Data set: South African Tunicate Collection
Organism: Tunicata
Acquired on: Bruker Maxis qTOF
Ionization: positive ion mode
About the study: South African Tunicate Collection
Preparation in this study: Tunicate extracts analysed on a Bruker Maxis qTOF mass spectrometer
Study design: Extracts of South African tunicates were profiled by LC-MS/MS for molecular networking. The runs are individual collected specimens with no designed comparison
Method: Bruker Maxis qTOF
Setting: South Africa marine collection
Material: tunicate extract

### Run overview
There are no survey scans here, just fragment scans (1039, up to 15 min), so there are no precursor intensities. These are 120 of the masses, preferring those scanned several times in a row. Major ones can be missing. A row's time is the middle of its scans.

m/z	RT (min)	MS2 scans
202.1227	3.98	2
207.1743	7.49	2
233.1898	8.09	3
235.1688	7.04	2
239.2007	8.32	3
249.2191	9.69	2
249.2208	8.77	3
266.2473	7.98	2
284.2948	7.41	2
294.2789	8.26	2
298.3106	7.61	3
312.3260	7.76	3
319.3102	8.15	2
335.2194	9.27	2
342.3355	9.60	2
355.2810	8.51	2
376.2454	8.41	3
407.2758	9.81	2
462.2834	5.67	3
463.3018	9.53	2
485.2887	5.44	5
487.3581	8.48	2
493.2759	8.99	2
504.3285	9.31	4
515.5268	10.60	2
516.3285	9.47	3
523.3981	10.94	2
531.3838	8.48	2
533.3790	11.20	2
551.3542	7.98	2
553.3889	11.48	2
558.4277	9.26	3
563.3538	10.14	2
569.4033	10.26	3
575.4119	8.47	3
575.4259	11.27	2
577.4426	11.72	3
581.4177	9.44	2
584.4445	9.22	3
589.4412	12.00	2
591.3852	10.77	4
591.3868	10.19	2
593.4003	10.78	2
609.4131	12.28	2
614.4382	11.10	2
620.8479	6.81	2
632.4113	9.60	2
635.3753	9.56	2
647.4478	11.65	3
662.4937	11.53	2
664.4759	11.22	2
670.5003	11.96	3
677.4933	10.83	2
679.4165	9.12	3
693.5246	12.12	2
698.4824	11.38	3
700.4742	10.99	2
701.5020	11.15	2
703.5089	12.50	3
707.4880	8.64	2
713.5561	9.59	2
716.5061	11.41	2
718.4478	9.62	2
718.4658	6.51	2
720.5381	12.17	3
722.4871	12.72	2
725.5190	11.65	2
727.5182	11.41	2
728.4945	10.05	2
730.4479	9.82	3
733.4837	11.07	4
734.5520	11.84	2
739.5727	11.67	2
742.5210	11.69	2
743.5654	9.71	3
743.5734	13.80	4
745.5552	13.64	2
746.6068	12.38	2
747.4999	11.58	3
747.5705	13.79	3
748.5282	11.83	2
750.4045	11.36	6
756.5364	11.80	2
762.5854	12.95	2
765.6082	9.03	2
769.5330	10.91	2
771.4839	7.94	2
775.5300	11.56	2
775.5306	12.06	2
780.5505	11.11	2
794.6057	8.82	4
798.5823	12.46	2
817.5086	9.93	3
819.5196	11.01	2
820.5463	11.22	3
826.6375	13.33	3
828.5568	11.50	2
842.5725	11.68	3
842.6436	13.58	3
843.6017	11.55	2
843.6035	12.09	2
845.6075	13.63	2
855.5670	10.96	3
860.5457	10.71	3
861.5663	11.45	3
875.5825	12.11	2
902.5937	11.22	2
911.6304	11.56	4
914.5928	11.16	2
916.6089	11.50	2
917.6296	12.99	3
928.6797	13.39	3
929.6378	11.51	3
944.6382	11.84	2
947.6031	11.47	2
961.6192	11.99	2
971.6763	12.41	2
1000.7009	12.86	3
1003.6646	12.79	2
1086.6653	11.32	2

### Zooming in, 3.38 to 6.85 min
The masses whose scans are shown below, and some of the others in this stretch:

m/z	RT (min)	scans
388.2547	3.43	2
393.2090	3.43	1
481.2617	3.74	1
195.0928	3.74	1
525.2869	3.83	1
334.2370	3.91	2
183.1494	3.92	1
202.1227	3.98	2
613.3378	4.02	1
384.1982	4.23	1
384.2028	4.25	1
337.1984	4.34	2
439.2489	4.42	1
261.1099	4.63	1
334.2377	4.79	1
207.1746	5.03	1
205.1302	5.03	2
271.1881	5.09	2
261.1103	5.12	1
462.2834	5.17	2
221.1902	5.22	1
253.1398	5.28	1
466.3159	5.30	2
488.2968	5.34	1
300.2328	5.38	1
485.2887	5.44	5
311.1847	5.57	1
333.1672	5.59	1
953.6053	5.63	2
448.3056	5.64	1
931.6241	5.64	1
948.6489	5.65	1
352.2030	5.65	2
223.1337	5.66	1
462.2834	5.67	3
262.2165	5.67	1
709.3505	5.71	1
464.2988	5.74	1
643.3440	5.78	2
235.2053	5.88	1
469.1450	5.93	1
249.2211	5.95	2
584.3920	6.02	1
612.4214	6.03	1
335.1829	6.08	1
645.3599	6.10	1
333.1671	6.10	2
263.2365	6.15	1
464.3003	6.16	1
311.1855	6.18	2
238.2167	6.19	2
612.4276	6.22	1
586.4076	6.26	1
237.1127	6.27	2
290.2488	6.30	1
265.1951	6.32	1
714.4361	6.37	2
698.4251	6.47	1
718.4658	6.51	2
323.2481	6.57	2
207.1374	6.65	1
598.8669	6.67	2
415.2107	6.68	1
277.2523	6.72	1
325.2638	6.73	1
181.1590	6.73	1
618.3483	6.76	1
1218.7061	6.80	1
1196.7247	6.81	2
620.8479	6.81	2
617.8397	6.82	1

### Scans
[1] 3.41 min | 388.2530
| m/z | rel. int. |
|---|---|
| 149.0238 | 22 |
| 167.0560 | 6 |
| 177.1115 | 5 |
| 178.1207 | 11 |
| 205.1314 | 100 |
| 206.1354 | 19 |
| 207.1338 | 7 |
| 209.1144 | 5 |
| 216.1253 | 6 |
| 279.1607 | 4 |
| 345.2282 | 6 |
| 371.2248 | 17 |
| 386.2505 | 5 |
Best ion formula, uncertain: C16H38NO9+. Confidence 0.89.
Assigned peaks:
  149.0238: C8H5O3+
  167.0560: C5H11O6+
  177.1115: C8H17O4+

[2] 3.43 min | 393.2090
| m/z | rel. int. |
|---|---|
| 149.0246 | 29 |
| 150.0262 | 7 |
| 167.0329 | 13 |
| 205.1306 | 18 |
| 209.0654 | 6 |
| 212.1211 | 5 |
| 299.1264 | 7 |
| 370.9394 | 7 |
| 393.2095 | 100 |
Tentatively Octaethylene glycol, OCCOCCOCCOCCOCCOCCOCCOCCO (C16H34O9, [M+Na]+). This ion alone may not settle the call. Confidence 0.61.
Assigned peaks:
  149.0246: C8H5O3+
  209.0654: C7H13O7+
  393.2095: C16H34NaO9+ precursor

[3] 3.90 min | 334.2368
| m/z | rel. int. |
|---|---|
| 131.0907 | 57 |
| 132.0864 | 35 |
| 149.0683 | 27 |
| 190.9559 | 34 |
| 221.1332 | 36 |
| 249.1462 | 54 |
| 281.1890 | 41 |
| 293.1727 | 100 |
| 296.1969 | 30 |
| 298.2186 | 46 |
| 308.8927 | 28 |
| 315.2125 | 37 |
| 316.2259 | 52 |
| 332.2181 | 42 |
Composition C20H32NO3+; not identified further. Much of the strong signal is not assigned to this ion.

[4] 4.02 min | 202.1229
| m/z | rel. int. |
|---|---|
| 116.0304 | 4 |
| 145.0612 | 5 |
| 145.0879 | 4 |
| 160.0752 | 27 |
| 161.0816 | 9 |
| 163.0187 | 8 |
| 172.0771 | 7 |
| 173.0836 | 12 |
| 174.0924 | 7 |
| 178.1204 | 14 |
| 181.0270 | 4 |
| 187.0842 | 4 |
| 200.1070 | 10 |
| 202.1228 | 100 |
Ion C13H16NO+, likely [M+H]+ of C13H15NO; structure open.

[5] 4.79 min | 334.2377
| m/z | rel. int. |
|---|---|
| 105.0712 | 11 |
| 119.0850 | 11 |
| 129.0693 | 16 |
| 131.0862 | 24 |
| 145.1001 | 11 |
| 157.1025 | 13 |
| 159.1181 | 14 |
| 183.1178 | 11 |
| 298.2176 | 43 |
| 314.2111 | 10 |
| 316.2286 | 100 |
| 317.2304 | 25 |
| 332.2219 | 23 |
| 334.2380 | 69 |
Composition C20H32NO3+; not identified further. Confidence 0.99.
Assigned peaks:
  105.0712: C8H9+
  119.0850: C9H11+
  129.0693: C10H9+
  131.0862: C10H11+
  157.1025: C12H13+
  159.1181: C12H15+
  183.1178: C14H15+
  298.2176: C20H28NO+
  316.2286: C20H30NO2+
  334.2380: C20H32NO3+ precursor

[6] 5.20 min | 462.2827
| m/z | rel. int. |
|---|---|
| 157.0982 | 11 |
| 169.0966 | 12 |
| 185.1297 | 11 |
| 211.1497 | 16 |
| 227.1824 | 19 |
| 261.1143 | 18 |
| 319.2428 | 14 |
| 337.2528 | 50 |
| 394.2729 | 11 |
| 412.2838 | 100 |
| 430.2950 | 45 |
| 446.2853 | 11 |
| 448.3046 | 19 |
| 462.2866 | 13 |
Best ion formula, uncertain: C26H40NO6+.

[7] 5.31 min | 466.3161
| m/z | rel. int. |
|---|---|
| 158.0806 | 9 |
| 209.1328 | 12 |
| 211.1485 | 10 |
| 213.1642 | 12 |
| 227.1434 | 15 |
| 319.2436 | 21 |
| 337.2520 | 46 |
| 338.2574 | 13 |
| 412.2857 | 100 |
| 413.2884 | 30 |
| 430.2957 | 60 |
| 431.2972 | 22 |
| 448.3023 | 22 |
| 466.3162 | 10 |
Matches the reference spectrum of glycocholic acid. Formula C26H43NO6, ion [M+H]+, structure CC(CCC(O)=NCC(=O)O)C1CCC2C3C(O)CC4CC(O)CCC4(C)C3CC(O)C12C.
Assigned peaks:
  158.0806: C7H12NO3+
  209.1328: C16H17+
  211.1485: C16H19+
  213.1642: C16H21+
  227.1434: C16H19O+
  319.2436: C24H31+
  337.2520: C24H33O+
  412.2857: C26H38NO3+
  430.2957: C26H40NO4+
  466.3162: C26H44NO6+ precursor

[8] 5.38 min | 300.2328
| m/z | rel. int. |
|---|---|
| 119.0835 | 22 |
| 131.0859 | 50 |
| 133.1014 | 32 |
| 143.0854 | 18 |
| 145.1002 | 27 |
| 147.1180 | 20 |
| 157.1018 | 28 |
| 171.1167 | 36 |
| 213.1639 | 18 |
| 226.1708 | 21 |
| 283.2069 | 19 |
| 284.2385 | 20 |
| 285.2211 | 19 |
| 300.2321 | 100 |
Best ion formula, uncertain: C20H30NO+. Confidence 0.86.
Assigned peaks:
  131.0859: C10H11+
  133.1014: C10H13+
  143.0854: C11H11+
  145.1002: C11H13+
  147.1180: C11H15+
  157.1018: C12H13+
  171.1167: C13H15+
  213.1639: C16H21+
  283.2069: C20H27O+
  300.2321: C20H30NO+ precursor

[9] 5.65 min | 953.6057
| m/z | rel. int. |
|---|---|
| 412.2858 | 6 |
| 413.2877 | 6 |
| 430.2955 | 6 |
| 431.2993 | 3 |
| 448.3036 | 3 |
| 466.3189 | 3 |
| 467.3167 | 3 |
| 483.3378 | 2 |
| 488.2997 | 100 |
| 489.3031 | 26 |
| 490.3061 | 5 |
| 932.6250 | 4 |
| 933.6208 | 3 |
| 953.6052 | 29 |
Composition C52H86N2NaO12+; not identified further. Confidence 1.00. Class: Steroids and steroid derivatives.

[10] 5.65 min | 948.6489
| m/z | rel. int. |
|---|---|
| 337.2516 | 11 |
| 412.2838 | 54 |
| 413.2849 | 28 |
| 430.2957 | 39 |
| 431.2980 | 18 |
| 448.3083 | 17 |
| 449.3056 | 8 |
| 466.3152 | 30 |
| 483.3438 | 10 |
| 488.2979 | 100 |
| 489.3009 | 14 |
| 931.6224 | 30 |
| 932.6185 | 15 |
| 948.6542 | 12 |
[2M+NH4]+ of C26H43NO6; a weak lead is glycocholic acid, CC(CCC(=O)NCC(=O)O)C1CCC2C3C(O)CC4CC(O)CCC4(C)C3CC(O)C12C or something close to it. Confidence 0.52. Class: Steroids and steroid derivatives. This ion alone may not settle the call.
Assigned peaks:
  430.2957: C26H40NO4+
  448.3083: C26H42NO5+
  931.6224: C52H87N2O12+
  932.6185: C51H86N3O12+
  948.6542: C52H90N3O12+ precursor

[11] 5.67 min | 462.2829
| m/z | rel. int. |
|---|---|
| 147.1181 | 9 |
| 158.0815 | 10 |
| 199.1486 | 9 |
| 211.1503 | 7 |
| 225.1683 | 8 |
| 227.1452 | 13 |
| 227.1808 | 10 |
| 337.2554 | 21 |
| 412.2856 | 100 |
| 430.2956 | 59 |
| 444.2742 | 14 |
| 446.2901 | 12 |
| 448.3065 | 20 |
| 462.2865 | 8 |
Best ion formula, uncertain: C26H40NO6+.

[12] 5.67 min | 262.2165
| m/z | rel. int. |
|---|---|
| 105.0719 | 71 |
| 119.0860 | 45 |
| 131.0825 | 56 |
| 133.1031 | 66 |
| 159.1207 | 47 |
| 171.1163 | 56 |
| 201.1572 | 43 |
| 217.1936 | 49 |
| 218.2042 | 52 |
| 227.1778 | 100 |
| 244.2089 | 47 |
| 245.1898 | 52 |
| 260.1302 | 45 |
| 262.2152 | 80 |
Composition C17H28NO+; not identified further.

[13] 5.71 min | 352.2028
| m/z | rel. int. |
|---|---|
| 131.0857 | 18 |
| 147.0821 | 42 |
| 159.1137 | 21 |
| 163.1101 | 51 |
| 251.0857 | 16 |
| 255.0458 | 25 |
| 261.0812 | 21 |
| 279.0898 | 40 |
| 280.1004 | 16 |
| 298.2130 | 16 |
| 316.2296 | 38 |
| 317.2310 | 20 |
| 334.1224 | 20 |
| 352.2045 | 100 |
Fragments with one fitting formula: 131.0857 C10H11+. No confident formula. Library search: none.

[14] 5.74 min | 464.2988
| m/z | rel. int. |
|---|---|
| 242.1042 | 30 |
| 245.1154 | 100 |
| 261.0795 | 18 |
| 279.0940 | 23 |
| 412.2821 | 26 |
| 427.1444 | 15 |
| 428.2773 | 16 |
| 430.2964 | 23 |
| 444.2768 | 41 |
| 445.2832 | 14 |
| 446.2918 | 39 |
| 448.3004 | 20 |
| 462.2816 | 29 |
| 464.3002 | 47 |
Neutral losses: H2O to 446.2918, 2 H2O to 428.2773. No confident formula. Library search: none.

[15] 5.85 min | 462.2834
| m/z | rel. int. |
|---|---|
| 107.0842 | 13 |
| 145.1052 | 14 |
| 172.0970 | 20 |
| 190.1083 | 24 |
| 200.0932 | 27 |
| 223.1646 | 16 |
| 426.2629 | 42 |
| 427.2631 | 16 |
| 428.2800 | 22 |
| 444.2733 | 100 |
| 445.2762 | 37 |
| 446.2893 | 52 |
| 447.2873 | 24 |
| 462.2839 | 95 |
Best ion formula, uncertain: C26H40NO6+. Confidence 0.60.
Assigned peaks:
  172.0970: C8H14NO3+
  190.1083: C8H16NO4+
  200.0932: C9H14NO4+
  426.2629: C26H36NO4+
  444.2733: C26H38NO5+
  462.2839: C26H40NO6+ precursor

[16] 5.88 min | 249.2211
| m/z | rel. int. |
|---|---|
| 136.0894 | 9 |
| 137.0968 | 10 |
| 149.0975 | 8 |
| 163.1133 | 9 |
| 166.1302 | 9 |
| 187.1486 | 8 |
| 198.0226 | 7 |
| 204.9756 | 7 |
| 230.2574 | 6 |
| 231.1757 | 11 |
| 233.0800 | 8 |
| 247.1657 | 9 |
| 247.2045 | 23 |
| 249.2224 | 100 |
Ion C17H29O+, likely [M+H]+ of C17H28O; structure open.

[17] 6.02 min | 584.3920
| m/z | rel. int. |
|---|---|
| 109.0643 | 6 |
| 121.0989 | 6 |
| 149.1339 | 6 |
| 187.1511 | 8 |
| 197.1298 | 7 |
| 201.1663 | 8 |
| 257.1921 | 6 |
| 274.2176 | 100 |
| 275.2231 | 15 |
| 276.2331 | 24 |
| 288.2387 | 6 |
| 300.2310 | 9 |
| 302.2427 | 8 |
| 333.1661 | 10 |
Fragments with one fitting formula: 149.1339 C11H17+. No confident formula. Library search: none.

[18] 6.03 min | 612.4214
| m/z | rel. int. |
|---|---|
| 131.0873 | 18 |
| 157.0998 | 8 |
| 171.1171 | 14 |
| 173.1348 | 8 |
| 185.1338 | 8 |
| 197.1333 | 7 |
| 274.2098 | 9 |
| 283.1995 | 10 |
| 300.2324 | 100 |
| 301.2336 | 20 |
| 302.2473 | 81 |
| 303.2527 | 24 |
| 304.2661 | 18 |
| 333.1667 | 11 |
Fragments with one fitting formula: 171.1171 C13H15+. No confident formula. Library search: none.

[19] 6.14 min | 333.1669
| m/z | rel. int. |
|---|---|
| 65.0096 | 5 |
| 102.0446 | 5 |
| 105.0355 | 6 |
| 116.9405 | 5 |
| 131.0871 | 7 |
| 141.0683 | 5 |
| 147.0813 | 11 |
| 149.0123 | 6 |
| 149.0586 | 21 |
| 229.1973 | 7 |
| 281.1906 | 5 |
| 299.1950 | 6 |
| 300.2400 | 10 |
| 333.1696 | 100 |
Best ion formula, uncertain: C17H26NaO5+.

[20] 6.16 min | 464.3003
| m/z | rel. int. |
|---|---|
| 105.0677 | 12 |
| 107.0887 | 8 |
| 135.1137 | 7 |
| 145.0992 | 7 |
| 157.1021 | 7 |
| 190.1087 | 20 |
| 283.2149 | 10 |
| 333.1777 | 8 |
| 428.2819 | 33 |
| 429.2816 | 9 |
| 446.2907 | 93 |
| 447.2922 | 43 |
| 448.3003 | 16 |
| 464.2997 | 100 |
Best ion formula, uncertain: C26H42NO6+. Confidence 0.63.
Assigned peaks:
  157.1021: C12H13+
  190.1087: C8H16NO4+
  428.2819: C26H38NO4+
  446.2907: C26H40NO5+
  464.2997: C26H42NO6+ precursor

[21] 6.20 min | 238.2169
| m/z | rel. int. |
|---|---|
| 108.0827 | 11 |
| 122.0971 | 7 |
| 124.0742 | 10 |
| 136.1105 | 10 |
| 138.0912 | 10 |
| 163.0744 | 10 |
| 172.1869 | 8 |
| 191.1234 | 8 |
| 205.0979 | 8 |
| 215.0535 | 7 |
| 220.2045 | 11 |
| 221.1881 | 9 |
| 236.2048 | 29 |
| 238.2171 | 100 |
Best ion formula, uncertain: C15H28NO+.

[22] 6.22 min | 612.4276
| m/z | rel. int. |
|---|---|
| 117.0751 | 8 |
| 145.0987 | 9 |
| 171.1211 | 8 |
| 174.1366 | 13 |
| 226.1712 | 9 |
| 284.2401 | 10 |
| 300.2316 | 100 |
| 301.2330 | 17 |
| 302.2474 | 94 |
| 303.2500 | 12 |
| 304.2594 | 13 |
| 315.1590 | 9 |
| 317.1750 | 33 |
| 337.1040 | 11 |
No confident formula. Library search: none.

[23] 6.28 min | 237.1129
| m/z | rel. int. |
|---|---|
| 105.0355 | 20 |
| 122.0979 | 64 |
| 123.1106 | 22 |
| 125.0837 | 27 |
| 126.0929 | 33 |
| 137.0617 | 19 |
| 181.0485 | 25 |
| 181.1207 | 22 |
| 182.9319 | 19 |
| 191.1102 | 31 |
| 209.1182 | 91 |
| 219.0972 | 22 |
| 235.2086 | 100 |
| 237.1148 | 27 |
Best ion formula, uncertain: C13H17O4+. A better scan would help confirm this. Much of the strong signal is not assigned to this ion.

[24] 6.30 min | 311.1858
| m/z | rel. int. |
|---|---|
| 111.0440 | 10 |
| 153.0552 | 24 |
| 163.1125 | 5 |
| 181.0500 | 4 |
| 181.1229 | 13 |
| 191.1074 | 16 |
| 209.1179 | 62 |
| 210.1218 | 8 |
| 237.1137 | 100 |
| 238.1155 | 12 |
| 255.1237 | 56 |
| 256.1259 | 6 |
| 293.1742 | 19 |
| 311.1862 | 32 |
Best ion formula, uncertain: C17H27O5+. Confidence 0.89.
Assigned peaks:
  111.0440: C6H7O2+
  153.0552: C8H9O3+
  163.1125: C11H15O+
  181.0500: C9H9O4+
  181.1229: C11H17O2+
  191.1074: C12H15O2+
  209.1179: C12H17O3+
  237.1137: C13H17O4+
  255.1237: C13H19O5+
  293.1742: C17H25O4+
  311.1862: C17H27O5+ precursor

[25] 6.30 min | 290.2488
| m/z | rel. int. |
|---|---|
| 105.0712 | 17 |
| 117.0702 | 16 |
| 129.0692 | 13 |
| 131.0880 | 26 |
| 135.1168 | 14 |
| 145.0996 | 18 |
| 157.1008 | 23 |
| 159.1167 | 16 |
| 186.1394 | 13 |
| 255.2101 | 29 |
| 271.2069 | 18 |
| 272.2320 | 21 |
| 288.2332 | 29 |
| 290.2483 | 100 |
Composition C19H32NO+; not identified further.

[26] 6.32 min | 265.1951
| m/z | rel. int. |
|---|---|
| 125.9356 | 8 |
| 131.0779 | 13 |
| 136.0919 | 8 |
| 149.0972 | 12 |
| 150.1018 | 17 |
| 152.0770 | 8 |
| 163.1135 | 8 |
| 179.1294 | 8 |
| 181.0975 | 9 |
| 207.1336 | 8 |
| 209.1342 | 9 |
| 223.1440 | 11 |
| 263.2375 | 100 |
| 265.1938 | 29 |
No confident formula. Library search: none.

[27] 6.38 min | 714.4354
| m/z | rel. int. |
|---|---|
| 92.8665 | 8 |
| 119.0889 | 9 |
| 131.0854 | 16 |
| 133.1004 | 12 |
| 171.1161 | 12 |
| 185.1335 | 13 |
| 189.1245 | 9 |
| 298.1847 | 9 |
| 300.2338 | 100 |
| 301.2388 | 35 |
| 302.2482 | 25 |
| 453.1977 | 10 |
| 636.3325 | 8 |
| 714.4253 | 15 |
Fragments with one fitting formula: 131.0854 C10H11+. No confident formula. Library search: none.

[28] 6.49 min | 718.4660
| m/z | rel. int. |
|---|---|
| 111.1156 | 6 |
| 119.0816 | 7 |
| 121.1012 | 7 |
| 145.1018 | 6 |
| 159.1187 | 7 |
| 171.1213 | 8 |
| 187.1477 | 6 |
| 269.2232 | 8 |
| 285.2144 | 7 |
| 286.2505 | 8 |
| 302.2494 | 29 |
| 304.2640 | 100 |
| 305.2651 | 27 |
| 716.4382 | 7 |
Fragments with one fitting formula: 145.1018 C11H13+, 121.1012 C9H13+. No confident formula. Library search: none.

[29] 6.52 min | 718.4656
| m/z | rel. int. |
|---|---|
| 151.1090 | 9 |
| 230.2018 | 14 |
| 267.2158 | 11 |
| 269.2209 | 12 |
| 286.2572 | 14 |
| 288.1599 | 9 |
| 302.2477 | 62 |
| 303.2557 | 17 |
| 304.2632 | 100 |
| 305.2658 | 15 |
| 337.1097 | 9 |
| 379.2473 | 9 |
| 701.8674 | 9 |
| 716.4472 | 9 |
No confident formula. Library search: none.

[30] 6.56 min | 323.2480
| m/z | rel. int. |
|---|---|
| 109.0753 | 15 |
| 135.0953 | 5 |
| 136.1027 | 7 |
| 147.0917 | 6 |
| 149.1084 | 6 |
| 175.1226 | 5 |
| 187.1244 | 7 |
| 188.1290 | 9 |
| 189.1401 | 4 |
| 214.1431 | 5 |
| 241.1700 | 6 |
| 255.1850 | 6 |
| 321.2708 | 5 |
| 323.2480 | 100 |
Ion C22H31N2+, likely [M+H]+ of C22H30N2; structure open. Confidence 0.80.
Assigned peaks:
  109.0753: C6H9N2+
  147.0917: C9H11N2+
  149.1084: C9H13N2+
  175.1226: C11H15N2+
  187.1244: C12H15N2+
  189.1401: C12H17N2+
  241.1700: C16H21N2+
  255.1850: C17H23N2+
  323.2480: C22H31N2+ precursor

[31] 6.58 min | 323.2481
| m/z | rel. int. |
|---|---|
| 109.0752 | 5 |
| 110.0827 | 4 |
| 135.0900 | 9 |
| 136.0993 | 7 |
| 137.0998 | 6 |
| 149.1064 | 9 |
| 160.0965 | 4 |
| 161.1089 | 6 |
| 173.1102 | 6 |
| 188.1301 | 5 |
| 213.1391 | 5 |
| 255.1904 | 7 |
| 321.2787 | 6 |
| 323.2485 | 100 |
Best ion formula, uncertain: C22H31N2+. A better scan would help confirm this.

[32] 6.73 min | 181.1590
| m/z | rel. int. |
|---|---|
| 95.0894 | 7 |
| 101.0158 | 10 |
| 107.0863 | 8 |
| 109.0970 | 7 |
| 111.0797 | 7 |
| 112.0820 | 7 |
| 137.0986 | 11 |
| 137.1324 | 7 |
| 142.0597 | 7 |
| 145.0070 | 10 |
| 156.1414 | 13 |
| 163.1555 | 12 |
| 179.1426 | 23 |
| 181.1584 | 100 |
Ion C12H21O+, likely [M+H]+ of C12H20O; structure open.

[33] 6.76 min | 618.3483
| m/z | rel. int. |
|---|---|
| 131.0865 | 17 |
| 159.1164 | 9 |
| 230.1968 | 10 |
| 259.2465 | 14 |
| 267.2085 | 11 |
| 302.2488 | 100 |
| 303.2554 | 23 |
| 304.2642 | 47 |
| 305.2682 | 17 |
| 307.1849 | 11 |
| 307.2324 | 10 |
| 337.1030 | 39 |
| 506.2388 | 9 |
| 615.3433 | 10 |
Fragments with one fitting formula: 131.0865 C10H11+. No confident formula. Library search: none.

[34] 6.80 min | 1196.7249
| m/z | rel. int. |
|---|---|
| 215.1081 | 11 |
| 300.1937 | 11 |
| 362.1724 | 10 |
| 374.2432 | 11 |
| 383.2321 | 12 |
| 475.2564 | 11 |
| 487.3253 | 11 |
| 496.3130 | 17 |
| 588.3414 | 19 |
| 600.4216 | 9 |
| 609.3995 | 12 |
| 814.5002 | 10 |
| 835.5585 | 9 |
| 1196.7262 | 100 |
Best ion formula, uncertain: C60H98N11O14+. Confidence 0.75. Class: Peptidomimetics.
Assigned peaks:
  215.1081: C14H15O2+
  1196.7262: C60H98N11O14+ precursor

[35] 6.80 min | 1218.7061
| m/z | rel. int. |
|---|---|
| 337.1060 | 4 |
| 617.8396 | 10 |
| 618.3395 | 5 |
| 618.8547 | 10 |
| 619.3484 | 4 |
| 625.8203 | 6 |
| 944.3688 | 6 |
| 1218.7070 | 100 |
Best ion formula, uncertain: C60H97N11NaO14+. This ion alone may not settle the call.

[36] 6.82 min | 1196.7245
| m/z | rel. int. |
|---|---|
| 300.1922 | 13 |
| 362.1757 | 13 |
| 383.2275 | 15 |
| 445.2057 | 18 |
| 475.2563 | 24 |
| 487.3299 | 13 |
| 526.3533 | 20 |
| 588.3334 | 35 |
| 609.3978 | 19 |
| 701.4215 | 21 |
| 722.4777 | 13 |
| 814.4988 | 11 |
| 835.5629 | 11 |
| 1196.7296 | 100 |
Best ion formula, uncertain: C60H98N11O14+. Confidence 0.81.

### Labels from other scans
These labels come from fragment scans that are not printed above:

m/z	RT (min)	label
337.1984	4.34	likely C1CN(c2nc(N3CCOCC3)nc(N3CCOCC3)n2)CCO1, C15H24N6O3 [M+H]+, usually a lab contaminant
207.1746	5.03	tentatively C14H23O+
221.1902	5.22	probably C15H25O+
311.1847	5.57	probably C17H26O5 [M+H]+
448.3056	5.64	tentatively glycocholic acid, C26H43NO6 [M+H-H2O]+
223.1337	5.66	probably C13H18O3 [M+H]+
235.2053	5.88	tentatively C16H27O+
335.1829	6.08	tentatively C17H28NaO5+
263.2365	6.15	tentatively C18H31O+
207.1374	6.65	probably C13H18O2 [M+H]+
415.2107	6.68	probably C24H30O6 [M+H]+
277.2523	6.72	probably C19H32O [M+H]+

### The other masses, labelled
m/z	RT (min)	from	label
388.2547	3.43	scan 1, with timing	probably [M+NH4]+ of the molecule that gives 393.2090 (tentatively Octaethylene glycol), usually a lab contaminant
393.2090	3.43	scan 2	tentatively Octaethylene glycol, C16H34O9 [M+Na]+, usually a lab contaminant
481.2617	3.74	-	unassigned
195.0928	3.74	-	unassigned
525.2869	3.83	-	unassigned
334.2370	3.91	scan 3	probably C20H32NO3+ (the spectrum may be mixed)
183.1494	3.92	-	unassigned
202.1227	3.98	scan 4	probably C13H15NO [M+H]+
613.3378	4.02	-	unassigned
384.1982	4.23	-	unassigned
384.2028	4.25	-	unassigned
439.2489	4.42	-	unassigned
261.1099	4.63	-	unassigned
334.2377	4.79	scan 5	C20H32NO3+
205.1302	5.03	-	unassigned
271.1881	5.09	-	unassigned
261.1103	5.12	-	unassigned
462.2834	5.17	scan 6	tentatively C26H40NO6+
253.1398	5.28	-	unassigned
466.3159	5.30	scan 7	putatively glycocholic acid, C26H43NO6 [M+H]+
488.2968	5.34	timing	probably [M+Na]+ of the molecule that gives 466.3159 (putatively glycocholic acid)
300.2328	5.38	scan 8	tentatively C20H30NO+
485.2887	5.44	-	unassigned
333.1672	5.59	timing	probably [M+Na]+ of the molecule that gives 311.1847 (C17H26O5)
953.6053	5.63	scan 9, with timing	probably [2M+Na]+ of the molecule that gives 448.3056 (tentatively glycocholic acid)
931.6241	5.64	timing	probably [2M+H]+ of the molecule that gives 448.3056 (tentatively glycocholic acid)
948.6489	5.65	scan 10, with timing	probably [2M+NH4]+ of the molecule that gives 448.3056 (tentatively glycocholic acid)
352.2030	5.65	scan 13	unassigned
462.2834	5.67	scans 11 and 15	tentatively C26H40NO6+
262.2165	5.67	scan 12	probably C17H28NO+
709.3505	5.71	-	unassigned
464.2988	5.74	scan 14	unassigned
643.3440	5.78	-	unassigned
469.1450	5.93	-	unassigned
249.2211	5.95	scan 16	probably C17H28O [M+H]+
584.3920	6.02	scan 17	unassigned
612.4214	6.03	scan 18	unassigned
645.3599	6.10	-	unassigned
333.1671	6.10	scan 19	tentatively C17H26NaO5+
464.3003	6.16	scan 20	tentatively C26H42NO6+
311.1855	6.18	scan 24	tentatively C17H27O5+
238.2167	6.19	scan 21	tentatively C15H28NO+
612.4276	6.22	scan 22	unassigned
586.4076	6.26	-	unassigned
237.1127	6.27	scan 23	tentatively C13H17O4+ (the spectrum may be mixed)
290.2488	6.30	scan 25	probably C19H32NO+
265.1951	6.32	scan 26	unassigned
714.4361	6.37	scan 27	unassigned
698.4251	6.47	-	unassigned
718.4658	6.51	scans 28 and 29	unassigned
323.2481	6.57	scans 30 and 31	probably C22H30N2 [M+H]+
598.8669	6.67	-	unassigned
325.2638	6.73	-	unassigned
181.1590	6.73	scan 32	probably C12H20O [M+H]+
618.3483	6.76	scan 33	unassigned
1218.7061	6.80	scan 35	tentatively C60H97N11NaO14+
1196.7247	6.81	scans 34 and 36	tentatively C60H98N11O14+
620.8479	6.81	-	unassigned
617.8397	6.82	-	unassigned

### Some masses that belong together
- At 3.43 min, 2 masses probably come from one molecule, tentatively Octaethylene glycol (C16H34O9), usually a lab contaminant: 393.2090 [M+Na]+ and 388.2547 [M+NH4]+.
- At 5.30 min, 2 masses probably come from one molecule, putatively glycocholic acid (C26H43NO6): 466.3159 [M+H]+ and 488.2968 [M+Na]+.
- At 5.57 min, 2 masses probably come from one molecule, C17H26O5: 311.1847 [M+H]+ and 333.1672 [M+Na]+.
- At 5.64 min, 4 masses probably come from one molecule, tentatively glycocholic acid (C26H43NO6): 448.3056 [M+H-H2O]+, 931.6241 [2M+H]+, 953.6053 [2M+Na]+ and 948.6489 [2M+NH4]+.